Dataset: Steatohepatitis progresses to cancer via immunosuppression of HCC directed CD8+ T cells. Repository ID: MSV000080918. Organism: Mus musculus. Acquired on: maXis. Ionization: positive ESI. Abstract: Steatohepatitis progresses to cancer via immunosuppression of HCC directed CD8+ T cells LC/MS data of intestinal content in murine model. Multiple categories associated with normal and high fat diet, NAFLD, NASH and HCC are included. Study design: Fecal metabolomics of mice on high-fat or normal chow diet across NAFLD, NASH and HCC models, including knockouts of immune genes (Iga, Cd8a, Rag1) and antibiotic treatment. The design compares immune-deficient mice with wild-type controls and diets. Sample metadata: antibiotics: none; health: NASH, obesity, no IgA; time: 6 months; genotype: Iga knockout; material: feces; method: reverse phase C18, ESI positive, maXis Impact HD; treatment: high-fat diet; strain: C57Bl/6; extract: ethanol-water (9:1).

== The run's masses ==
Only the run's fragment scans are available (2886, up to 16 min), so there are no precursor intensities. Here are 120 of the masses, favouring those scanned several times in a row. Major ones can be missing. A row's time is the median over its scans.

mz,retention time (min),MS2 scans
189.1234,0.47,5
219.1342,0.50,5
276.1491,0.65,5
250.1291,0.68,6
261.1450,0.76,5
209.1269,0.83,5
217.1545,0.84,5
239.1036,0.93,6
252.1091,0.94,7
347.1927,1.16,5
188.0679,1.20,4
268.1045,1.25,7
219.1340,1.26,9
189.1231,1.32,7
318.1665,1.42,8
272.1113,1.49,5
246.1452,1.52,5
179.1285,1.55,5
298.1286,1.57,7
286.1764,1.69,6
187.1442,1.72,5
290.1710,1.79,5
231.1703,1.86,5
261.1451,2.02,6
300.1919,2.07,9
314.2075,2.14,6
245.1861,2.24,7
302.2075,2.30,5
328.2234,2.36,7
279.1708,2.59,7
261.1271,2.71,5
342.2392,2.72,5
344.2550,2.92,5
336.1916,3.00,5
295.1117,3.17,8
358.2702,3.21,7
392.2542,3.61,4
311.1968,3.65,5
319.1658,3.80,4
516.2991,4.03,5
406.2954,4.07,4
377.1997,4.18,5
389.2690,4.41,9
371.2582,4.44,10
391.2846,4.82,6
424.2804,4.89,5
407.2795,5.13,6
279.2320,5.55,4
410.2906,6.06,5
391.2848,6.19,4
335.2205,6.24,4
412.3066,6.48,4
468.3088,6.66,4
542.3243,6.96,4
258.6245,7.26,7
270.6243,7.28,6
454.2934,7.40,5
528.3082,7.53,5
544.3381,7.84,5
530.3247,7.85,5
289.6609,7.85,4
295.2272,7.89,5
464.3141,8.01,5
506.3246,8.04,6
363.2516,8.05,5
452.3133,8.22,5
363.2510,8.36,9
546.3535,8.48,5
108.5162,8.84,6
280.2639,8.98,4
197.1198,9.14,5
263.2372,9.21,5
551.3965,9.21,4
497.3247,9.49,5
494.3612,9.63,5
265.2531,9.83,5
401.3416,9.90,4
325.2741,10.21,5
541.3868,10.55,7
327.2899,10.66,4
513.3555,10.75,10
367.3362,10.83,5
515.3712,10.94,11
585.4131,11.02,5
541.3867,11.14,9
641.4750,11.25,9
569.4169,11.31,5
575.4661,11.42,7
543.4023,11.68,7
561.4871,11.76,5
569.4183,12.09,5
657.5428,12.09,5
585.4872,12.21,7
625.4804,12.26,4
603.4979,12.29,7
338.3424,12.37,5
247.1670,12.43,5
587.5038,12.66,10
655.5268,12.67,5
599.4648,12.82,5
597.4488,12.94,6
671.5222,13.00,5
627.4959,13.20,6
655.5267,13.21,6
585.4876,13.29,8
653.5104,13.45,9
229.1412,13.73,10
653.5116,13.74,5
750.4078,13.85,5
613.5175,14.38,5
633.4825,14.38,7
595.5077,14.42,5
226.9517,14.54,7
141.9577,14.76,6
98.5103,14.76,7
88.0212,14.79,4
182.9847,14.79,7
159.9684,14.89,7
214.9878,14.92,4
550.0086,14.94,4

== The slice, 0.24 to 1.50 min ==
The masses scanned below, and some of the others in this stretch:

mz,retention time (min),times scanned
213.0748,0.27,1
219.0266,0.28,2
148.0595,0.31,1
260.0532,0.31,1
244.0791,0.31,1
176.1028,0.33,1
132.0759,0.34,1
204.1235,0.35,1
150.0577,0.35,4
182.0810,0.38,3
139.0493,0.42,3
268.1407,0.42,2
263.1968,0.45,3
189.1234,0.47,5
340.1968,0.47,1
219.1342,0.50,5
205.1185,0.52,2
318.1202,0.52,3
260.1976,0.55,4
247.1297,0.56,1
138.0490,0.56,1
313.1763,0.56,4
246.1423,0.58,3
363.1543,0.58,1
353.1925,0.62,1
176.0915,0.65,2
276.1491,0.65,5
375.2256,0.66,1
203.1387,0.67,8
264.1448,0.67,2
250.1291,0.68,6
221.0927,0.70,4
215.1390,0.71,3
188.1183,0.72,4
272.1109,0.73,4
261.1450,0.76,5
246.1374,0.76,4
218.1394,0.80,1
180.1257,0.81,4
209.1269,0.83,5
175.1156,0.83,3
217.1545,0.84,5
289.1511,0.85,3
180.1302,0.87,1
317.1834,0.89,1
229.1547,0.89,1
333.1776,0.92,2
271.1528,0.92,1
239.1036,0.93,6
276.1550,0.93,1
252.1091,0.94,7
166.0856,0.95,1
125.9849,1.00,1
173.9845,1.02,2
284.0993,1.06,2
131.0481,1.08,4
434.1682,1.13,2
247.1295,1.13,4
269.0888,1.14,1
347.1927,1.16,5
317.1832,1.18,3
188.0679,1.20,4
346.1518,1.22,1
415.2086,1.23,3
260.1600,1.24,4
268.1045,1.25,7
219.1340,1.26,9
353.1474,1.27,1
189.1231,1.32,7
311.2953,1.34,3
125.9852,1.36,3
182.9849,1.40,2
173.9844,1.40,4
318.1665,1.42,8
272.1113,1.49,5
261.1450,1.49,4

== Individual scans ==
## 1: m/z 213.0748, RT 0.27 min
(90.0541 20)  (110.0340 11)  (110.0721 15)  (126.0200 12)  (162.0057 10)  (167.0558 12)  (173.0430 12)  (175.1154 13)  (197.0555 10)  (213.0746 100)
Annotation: Best ion formula, uncertain: C6H14KN4O2+. Another ion of the same compound would help confirm this.

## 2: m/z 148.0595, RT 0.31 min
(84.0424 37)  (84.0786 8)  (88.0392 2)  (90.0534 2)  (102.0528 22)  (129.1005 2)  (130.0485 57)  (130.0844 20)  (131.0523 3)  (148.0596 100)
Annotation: Mass differences fit H2O to 130.0485, CH2O2 to 102.0528, CH2O2 + H2O to 84.0424. No formula scored well. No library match.

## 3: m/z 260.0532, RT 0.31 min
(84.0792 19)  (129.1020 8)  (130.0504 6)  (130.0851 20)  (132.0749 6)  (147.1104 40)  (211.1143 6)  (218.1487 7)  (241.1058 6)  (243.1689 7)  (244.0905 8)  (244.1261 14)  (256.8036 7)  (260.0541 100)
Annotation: No formula scored well. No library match.

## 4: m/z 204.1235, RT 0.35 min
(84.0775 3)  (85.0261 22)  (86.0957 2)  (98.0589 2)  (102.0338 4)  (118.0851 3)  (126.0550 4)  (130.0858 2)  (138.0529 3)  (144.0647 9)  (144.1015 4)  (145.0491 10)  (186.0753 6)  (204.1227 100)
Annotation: Ion formula C9H18NO4+; adduct and structure open. This scan alone may not settle the call. (p = 0.98).
Peaks:
  86.0957 C5H12N+
  98.0589 C5H8NO+
  102.0338 C7H4N+
  118.0851 C5H12NO2+ (C4H6O2 lost)
  126.0550 C6H8NO2+
  130.0858 C6H12NO2+ (C3H6O2 lost)
  144.0647 C6H10NO3+ (C3H8O lost)
  144.1015 C7H14NO2+ (C2H4O2 lost)
  145.0491 C6H9O4+ (C3H9N lost)
  204.1227 precursor

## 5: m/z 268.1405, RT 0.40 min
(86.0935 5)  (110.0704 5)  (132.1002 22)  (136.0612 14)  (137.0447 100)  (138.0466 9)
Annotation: Ion C11H18N5O3+, likely [M+H]+ of C11H17N5O3; structure open. (p = 0.84). Likely class: Carboxylic acids and derivatives. This scan alone may not settle the call.
Peaks:
  110.0704 C5H8N3+
  136.0612 C5H6N5+
  137.0447 C5H5N4O+

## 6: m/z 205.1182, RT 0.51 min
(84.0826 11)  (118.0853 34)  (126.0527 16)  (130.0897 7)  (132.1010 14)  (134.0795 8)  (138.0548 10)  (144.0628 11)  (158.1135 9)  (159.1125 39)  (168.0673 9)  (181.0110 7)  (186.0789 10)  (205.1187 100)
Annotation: Best ion formula, uncertain: C8H17N2O4+. This scan alone may not settle the call.

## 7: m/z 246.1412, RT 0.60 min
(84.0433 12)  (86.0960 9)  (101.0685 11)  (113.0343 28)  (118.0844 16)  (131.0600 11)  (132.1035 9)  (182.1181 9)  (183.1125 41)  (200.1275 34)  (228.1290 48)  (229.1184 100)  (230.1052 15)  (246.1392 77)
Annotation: Mass differences fit H2O to 228.1290. Low-mass fragments fit 86.0960 C5H12N+. No formula scored well. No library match.

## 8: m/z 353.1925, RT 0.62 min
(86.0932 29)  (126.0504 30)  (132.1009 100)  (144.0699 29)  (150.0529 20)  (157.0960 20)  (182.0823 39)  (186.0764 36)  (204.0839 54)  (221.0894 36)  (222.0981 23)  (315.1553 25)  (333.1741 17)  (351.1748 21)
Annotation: Low-mass fragments fit 157.0960 C7H13N2O2+, 132.1009 C6H14NO2+. No formula scored well. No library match.

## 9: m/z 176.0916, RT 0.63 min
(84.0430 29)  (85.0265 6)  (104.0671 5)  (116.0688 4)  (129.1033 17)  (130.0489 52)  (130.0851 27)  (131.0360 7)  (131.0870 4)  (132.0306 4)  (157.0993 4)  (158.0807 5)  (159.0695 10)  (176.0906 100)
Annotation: Tentatively Poly(gamma-ethyl L-glutamate), CCOC(=O)CCC(N)C(=O)O (C7H13NO4, [M+H]+). (p = 0.54). Likely class: Carboxylic acids and derivatives. This scan alone may not settle the call.
Structure candidates for C7H13NO4 [M+H]+, most likely first:
  Poly(gamma-ethyl L-glutamate), CCOC(=O)CCC(N)C(=O)O: 0.54
  2-(ethylamino)pentanedioic acid, CCNC(CCC(=O)O)C(=O)O: 0.04
  4-amino-5-ethoxy-5-oxopentanoic acid, CCOC(=O)C(N)CCC(=O)O: 0.03
  none of these: 0.39
Peaks:
  84.0430 C4H6NO+ (C3H8O3 lost)
  130.0489 C5H8NO3+ (C2H6O lost)
  130.0851 C6H12NO2+ (CH2O2 lost)
  158.0807 C7H12NO3+ (H2O lost)
  176.0906 precursor

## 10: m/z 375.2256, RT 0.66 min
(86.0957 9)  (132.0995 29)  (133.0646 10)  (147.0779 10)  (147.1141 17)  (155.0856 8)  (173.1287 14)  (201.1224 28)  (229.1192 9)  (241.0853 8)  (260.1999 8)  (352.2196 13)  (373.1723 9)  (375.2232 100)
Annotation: Best ion formula, uncertain: C16H31N4O6+. This scan alone may not settle the call.

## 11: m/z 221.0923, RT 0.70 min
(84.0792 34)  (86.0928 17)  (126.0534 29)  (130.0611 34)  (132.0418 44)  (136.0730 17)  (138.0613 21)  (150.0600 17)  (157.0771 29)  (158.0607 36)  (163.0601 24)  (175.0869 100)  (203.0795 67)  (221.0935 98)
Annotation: Mass differences fit H2O to 203.0795, CH2O2 to 175.0869. No formula scored well. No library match.

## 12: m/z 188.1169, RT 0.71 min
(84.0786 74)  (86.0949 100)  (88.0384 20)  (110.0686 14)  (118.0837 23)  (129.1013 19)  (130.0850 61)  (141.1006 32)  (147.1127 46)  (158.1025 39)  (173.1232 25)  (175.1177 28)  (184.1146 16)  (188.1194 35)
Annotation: Mass differences fit C6H6 to 110.0686. No formula scored well. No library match.

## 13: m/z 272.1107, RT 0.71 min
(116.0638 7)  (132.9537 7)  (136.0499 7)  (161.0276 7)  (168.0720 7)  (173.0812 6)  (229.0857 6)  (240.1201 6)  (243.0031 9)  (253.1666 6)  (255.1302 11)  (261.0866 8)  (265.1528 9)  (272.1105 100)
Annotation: Ion formula C10H19NNaO6+; adduct and structure open. Another ion of the same compound would help confirm this.

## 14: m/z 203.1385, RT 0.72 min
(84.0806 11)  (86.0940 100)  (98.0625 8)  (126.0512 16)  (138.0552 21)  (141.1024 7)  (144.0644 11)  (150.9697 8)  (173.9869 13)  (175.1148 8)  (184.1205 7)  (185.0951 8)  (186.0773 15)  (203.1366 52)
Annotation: Ion formula C9H19N2O3+; adduct and structure open. This scan alone may not settle the call. Some main peaks are unassigned, so the spectrum may be mixed.

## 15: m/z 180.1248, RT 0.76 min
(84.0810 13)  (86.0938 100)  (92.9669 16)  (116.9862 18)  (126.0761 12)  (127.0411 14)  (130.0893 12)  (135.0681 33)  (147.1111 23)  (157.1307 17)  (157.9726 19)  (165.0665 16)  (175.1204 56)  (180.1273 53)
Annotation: No formula scored well. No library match.

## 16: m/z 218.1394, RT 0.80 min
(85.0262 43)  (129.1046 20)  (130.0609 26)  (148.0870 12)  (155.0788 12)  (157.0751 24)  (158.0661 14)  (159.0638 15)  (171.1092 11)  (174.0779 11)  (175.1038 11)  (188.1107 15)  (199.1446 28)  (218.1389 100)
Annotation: Ion formula C10H20NO4+; adduct and structure open. This scan alone may not settle the call.

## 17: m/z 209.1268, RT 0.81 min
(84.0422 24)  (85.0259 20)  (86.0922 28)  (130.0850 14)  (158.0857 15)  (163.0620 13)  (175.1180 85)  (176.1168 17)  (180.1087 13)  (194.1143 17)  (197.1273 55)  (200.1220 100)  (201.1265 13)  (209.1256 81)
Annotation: No formula scored well. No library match.

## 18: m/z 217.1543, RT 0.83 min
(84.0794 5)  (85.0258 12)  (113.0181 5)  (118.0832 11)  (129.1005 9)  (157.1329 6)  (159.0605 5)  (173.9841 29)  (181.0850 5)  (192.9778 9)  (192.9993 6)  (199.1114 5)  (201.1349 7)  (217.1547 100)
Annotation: Best ion formula, uncertain: C10H21N2O3+. This scan alone may not settle the call.

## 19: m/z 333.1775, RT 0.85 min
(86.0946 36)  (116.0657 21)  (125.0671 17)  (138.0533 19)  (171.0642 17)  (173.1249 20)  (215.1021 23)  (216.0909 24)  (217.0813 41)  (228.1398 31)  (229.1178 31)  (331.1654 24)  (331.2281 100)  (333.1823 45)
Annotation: Best ion formula, uncertain: C16H26N2NaO4+. This scan alone may not settle the call.

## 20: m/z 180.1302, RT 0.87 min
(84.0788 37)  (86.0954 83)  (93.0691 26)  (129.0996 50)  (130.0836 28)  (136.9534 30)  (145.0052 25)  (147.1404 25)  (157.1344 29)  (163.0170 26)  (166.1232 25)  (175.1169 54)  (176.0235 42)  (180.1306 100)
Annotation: No formula scored well. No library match.

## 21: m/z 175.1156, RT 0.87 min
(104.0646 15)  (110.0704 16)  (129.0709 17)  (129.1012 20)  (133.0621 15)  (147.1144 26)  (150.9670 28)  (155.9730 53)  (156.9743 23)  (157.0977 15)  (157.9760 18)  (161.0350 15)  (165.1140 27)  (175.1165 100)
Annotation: No formula scored well. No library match.

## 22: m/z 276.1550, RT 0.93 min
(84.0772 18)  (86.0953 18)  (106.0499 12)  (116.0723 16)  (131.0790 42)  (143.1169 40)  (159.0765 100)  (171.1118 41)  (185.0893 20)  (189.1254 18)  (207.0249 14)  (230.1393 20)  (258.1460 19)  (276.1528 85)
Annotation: Ion C11H22N3O5+, likely [M+H]+ of C11H21N3O5; structure open. This scan alone may not settle the call. (p = 0.72).
Peaks:
  86.0953 C5H12N+
  106.0499 C3H8NO3+
  143.1169 C7H15N2O+
  159.0765 C6H11N2O3+
  171.1118 C8H15N2O2+
  276.1528 precursor

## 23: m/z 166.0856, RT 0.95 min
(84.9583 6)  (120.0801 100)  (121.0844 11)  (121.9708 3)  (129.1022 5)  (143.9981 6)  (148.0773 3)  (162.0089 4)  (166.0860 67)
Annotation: Mass differences fit CH2O2 to 120.0801. Low-mass fragments fit 120.0801 C8H10N+. No formula scored well. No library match.

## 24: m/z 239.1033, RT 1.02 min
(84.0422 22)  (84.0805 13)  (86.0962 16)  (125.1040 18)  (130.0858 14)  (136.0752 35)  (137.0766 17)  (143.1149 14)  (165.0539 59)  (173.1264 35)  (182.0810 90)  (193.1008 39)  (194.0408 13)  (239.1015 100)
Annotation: [M+H]+ of C11H14N2O4; a weak lead is Gly-Tyr, NCC(=O)NC(Cc1ccc(O)cc1)C(=O)O or something close to it.

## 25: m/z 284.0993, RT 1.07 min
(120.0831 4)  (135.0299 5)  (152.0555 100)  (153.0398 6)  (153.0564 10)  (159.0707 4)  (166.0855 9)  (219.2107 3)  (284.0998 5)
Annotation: Ion C10H14N5O5+, likely [M+H]+ of C10H13N5O5; structure open. This scan alone may not settle the call. (p = 0.84).
Structure candidates for C10H13N5O5 [M+H]+, most likely first:
  Guanosine, Nc1nc2c(ncn2C2OC(CO)C(O)C2O)c(=O)[nH]1: 0.12
  none of these: 0.88
Peaks:
  135.0299 C5H3N4O+
  152.0555 C5H6N5O+
  153.0398 C5H5N4O2+
  284.0998 precursor

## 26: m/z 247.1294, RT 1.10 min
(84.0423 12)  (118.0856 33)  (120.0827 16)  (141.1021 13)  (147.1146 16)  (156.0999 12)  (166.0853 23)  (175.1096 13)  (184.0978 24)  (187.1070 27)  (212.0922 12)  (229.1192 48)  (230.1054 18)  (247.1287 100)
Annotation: Ion formula C10H19N2O5+; adduct and structure open. This scan alone may not settle the call.

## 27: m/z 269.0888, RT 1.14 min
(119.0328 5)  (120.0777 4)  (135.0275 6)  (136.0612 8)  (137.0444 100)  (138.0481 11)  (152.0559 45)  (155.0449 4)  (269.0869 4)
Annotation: Likely Inosine, O=c1nc[nH]c2c1ncn2C1OC(CO)C(O)C1O (C10H12N4O5, [M+H]+). (p = 0.77). Likely class: Purine nucleosides.
Structure candidates for C10H12N4O5 [M+H]+, most likely first:
  Inosine, O=c1nc[nH]c2c1ncn2C1OC(CO)C(O)C1O: 0.77
  Allopurinol riboside, OCC1OC(n2ncc3c(O)ncnc32)C(O)C1O: 0.04
  none of these: 0.19
Peaks:
  119.0328 C4H7O4+
  135.0275 C4H7O5+
  137.0444 C5H5N4O+ from *n1cnc2c(=O)nc[nH]c21
  269.0869 precursor

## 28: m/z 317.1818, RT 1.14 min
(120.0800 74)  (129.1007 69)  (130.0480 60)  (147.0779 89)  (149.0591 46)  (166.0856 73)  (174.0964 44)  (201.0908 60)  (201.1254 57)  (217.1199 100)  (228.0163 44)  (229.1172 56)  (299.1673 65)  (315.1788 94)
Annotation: Best ion formula, uncertain: C13H25N4O5+. This scan alone may not settle the call.

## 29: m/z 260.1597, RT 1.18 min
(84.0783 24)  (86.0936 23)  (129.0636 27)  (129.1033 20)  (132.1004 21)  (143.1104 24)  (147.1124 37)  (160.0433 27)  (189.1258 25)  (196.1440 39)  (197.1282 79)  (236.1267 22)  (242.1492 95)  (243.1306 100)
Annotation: Mass differences fit NH3 to 243.1306. Low-mass fragments fit 147.1124 C6H15N2O2+. No formula scored well. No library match.

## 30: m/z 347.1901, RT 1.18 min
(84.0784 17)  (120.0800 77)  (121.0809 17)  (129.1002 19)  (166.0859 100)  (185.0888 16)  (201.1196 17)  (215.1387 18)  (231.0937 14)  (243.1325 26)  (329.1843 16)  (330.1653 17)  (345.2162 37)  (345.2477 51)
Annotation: Low-mass fragments fit 120.0800 C8H10N+. No formula scored well. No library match.

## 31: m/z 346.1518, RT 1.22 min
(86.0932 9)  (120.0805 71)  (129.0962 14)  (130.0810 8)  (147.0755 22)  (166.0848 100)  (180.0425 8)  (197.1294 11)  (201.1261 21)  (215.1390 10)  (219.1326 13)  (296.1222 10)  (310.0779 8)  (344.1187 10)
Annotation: Low-mass fragments fit 147.0755 C5H11N2O3+, 120.0805 C8H10N+. No formula scored well. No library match.

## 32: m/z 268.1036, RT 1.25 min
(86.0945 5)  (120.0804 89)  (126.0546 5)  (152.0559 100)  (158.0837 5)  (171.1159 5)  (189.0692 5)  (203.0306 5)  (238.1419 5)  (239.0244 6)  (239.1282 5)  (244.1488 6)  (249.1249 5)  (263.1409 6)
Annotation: Ion C10H14N5O4+, likely [M+H]+ of C10H13N5O4; structure open. This scan alone may not settle the call. (p = 0.92).
Structure candidates for C10H13N5O4 [M+H]+, most likely first:
  2'-Deoxyguanosine, N=c1nc(O)c2ncn(C3CC(O)C(CO)O3)c2[nH]1: 0.15
  Nn1cnc2c(ncn2C2CC(O)C(CO)O2)c1=O: 0.13
  Nc1nc(=O)c2ncn(C3OC(CO)CC3O)c2[nH]1: 0.11
  Oxetanocin G, N=c1nc(O)c2ncn(C3OC(CO)C3CO)c2[nH]1: 0.08
  none of these: 0.53
Peaks:
  120.0804 C8H10N+
  126.0546 C6H8NO2+
  152.0559 C5H6N5O+

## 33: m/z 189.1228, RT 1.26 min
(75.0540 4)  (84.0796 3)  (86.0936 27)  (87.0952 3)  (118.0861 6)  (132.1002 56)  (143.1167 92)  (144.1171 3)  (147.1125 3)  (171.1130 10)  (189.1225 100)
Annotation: [M+H]+ of C8H16N2O3; a weak lead is Gly-Leu, CC(C)CC(NC(=O)CN)C(=O)O or something close to it. This scan alone may not settle the call. (p = 0.64).
Peaks:
  75.0540 C2H7N2O+
  118.0861 C5H12NO2+ (C3H5NO lost)
  132.1002 C6H14NO2+ (C2H3NO lost)
  143.1167 C7H15N2O+ (CH2O2 lost)
  189.1225 precursor

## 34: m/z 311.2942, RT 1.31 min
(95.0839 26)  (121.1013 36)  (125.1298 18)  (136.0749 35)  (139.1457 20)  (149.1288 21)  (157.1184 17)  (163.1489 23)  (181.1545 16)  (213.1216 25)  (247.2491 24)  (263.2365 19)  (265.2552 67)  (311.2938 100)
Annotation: Best ion formula, uncertain: C20H39O2+. This scan alone may not settle the call.

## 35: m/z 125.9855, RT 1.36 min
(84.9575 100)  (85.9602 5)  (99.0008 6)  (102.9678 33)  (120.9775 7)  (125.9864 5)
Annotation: Reads as calcium adduct ion (CaC3H4NO2+). (p = 0.65)

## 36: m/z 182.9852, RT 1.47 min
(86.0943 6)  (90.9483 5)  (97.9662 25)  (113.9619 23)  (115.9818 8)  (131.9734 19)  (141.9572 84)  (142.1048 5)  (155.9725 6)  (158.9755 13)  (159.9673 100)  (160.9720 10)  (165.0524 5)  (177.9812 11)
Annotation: Likely inorganic or metal-containing ion. (p = 0.80)

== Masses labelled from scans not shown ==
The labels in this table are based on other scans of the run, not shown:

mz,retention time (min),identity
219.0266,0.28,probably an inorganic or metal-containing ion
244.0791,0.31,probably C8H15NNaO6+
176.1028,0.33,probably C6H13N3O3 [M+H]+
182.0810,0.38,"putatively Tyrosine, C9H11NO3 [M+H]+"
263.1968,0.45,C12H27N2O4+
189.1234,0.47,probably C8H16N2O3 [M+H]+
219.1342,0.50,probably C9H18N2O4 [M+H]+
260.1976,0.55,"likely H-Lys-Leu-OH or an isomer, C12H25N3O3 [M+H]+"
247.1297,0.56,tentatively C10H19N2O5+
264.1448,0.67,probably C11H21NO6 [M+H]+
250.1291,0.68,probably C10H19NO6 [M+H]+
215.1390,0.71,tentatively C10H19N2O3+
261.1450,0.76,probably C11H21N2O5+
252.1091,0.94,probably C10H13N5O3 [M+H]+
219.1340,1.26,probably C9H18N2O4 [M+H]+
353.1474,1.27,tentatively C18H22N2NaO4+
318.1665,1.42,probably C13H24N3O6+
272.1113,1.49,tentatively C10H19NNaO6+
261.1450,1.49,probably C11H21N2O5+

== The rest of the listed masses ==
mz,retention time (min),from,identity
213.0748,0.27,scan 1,tentatively C6H14KN4O2+
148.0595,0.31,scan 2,unlabelled
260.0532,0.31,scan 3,unlabelled
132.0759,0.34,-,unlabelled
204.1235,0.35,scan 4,probably C9H18NO4+
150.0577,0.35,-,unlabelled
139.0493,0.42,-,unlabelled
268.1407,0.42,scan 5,probably C11H17N5O3 [M+H]+
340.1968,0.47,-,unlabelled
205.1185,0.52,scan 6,tentatively C8H17N2O4+
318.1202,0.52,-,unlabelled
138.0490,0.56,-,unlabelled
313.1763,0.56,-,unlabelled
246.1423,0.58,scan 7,unlabelled
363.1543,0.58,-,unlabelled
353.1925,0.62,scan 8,unlabelled
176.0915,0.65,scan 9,"tentatively Poly(gamma-ethyl L-glutamate), C7H13NO4 [M+H]+"
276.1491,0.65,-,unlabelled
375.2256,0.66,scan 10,tentatively C16H31N4O6+
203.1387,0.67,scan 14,probably C9H19N2O3+ (the spectrum may be mixed)
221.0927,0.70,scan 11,unlabelled
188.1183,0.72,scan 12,unlabelled
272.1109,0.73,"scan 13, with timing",probably [M+Na]+ of the molecule that gives 250.1291 (C10H19NO6)
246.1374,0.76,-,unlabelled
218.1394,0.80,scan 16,probably C10H20NO4+
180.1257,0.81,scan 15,unlabelled
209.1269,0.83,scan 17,unlabelled
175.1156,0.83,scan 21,unlabelled
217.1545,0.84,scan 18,tentatively C10H21N2O3+
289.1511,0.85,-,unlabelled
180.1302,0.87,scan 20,unlabelled
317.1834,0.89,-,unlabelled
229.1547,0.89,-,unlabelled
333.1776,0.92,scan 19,tentatively C16H26N2NaO4+
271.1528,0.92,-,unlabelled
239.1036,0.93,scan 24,"tentatively Gly-Tyr or an isomer, C11H14N2O4 [M+H]+"
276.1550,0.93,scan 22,probably C11H21N3O5 [M+H]+
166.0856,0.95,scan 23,unlabelled
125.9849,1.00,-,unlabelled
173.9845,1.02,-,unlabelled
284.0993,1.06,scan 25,probably C10H13N5O5 [M+H]+
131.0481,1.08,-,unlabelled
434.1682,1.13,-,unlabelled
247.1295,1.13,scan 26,probably C10H19N2O5+
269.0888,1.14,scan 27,"likely Inosine, C10H12N4O5 [M+H]+"
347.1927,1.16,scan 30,unlabelled
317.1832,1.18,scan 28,tentatively C13H25N4O5+
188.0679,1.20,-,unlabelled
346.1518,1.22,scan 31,unlabelled
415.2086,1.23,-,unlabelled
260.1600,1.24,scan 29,unlabelled
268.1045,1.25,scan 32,probably C10H13N5O4 [M+H]+
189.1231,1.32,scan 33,"tentatively Gly-Leu or an isomer, C8H16N2O3 [M+H]+"
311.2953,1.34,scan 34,tentatively C20H39O2+
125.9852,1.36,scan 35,probably a calcium adduct ion
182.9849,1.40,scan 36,probably an inorganic or metal-containing ion
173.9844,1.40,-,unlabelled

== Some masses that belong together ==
- At 0.68 min, 2 masses probably come from one molecule, C10H19NO6: 250.1291 [M+H]+ and 272.1109 [M+Na]+.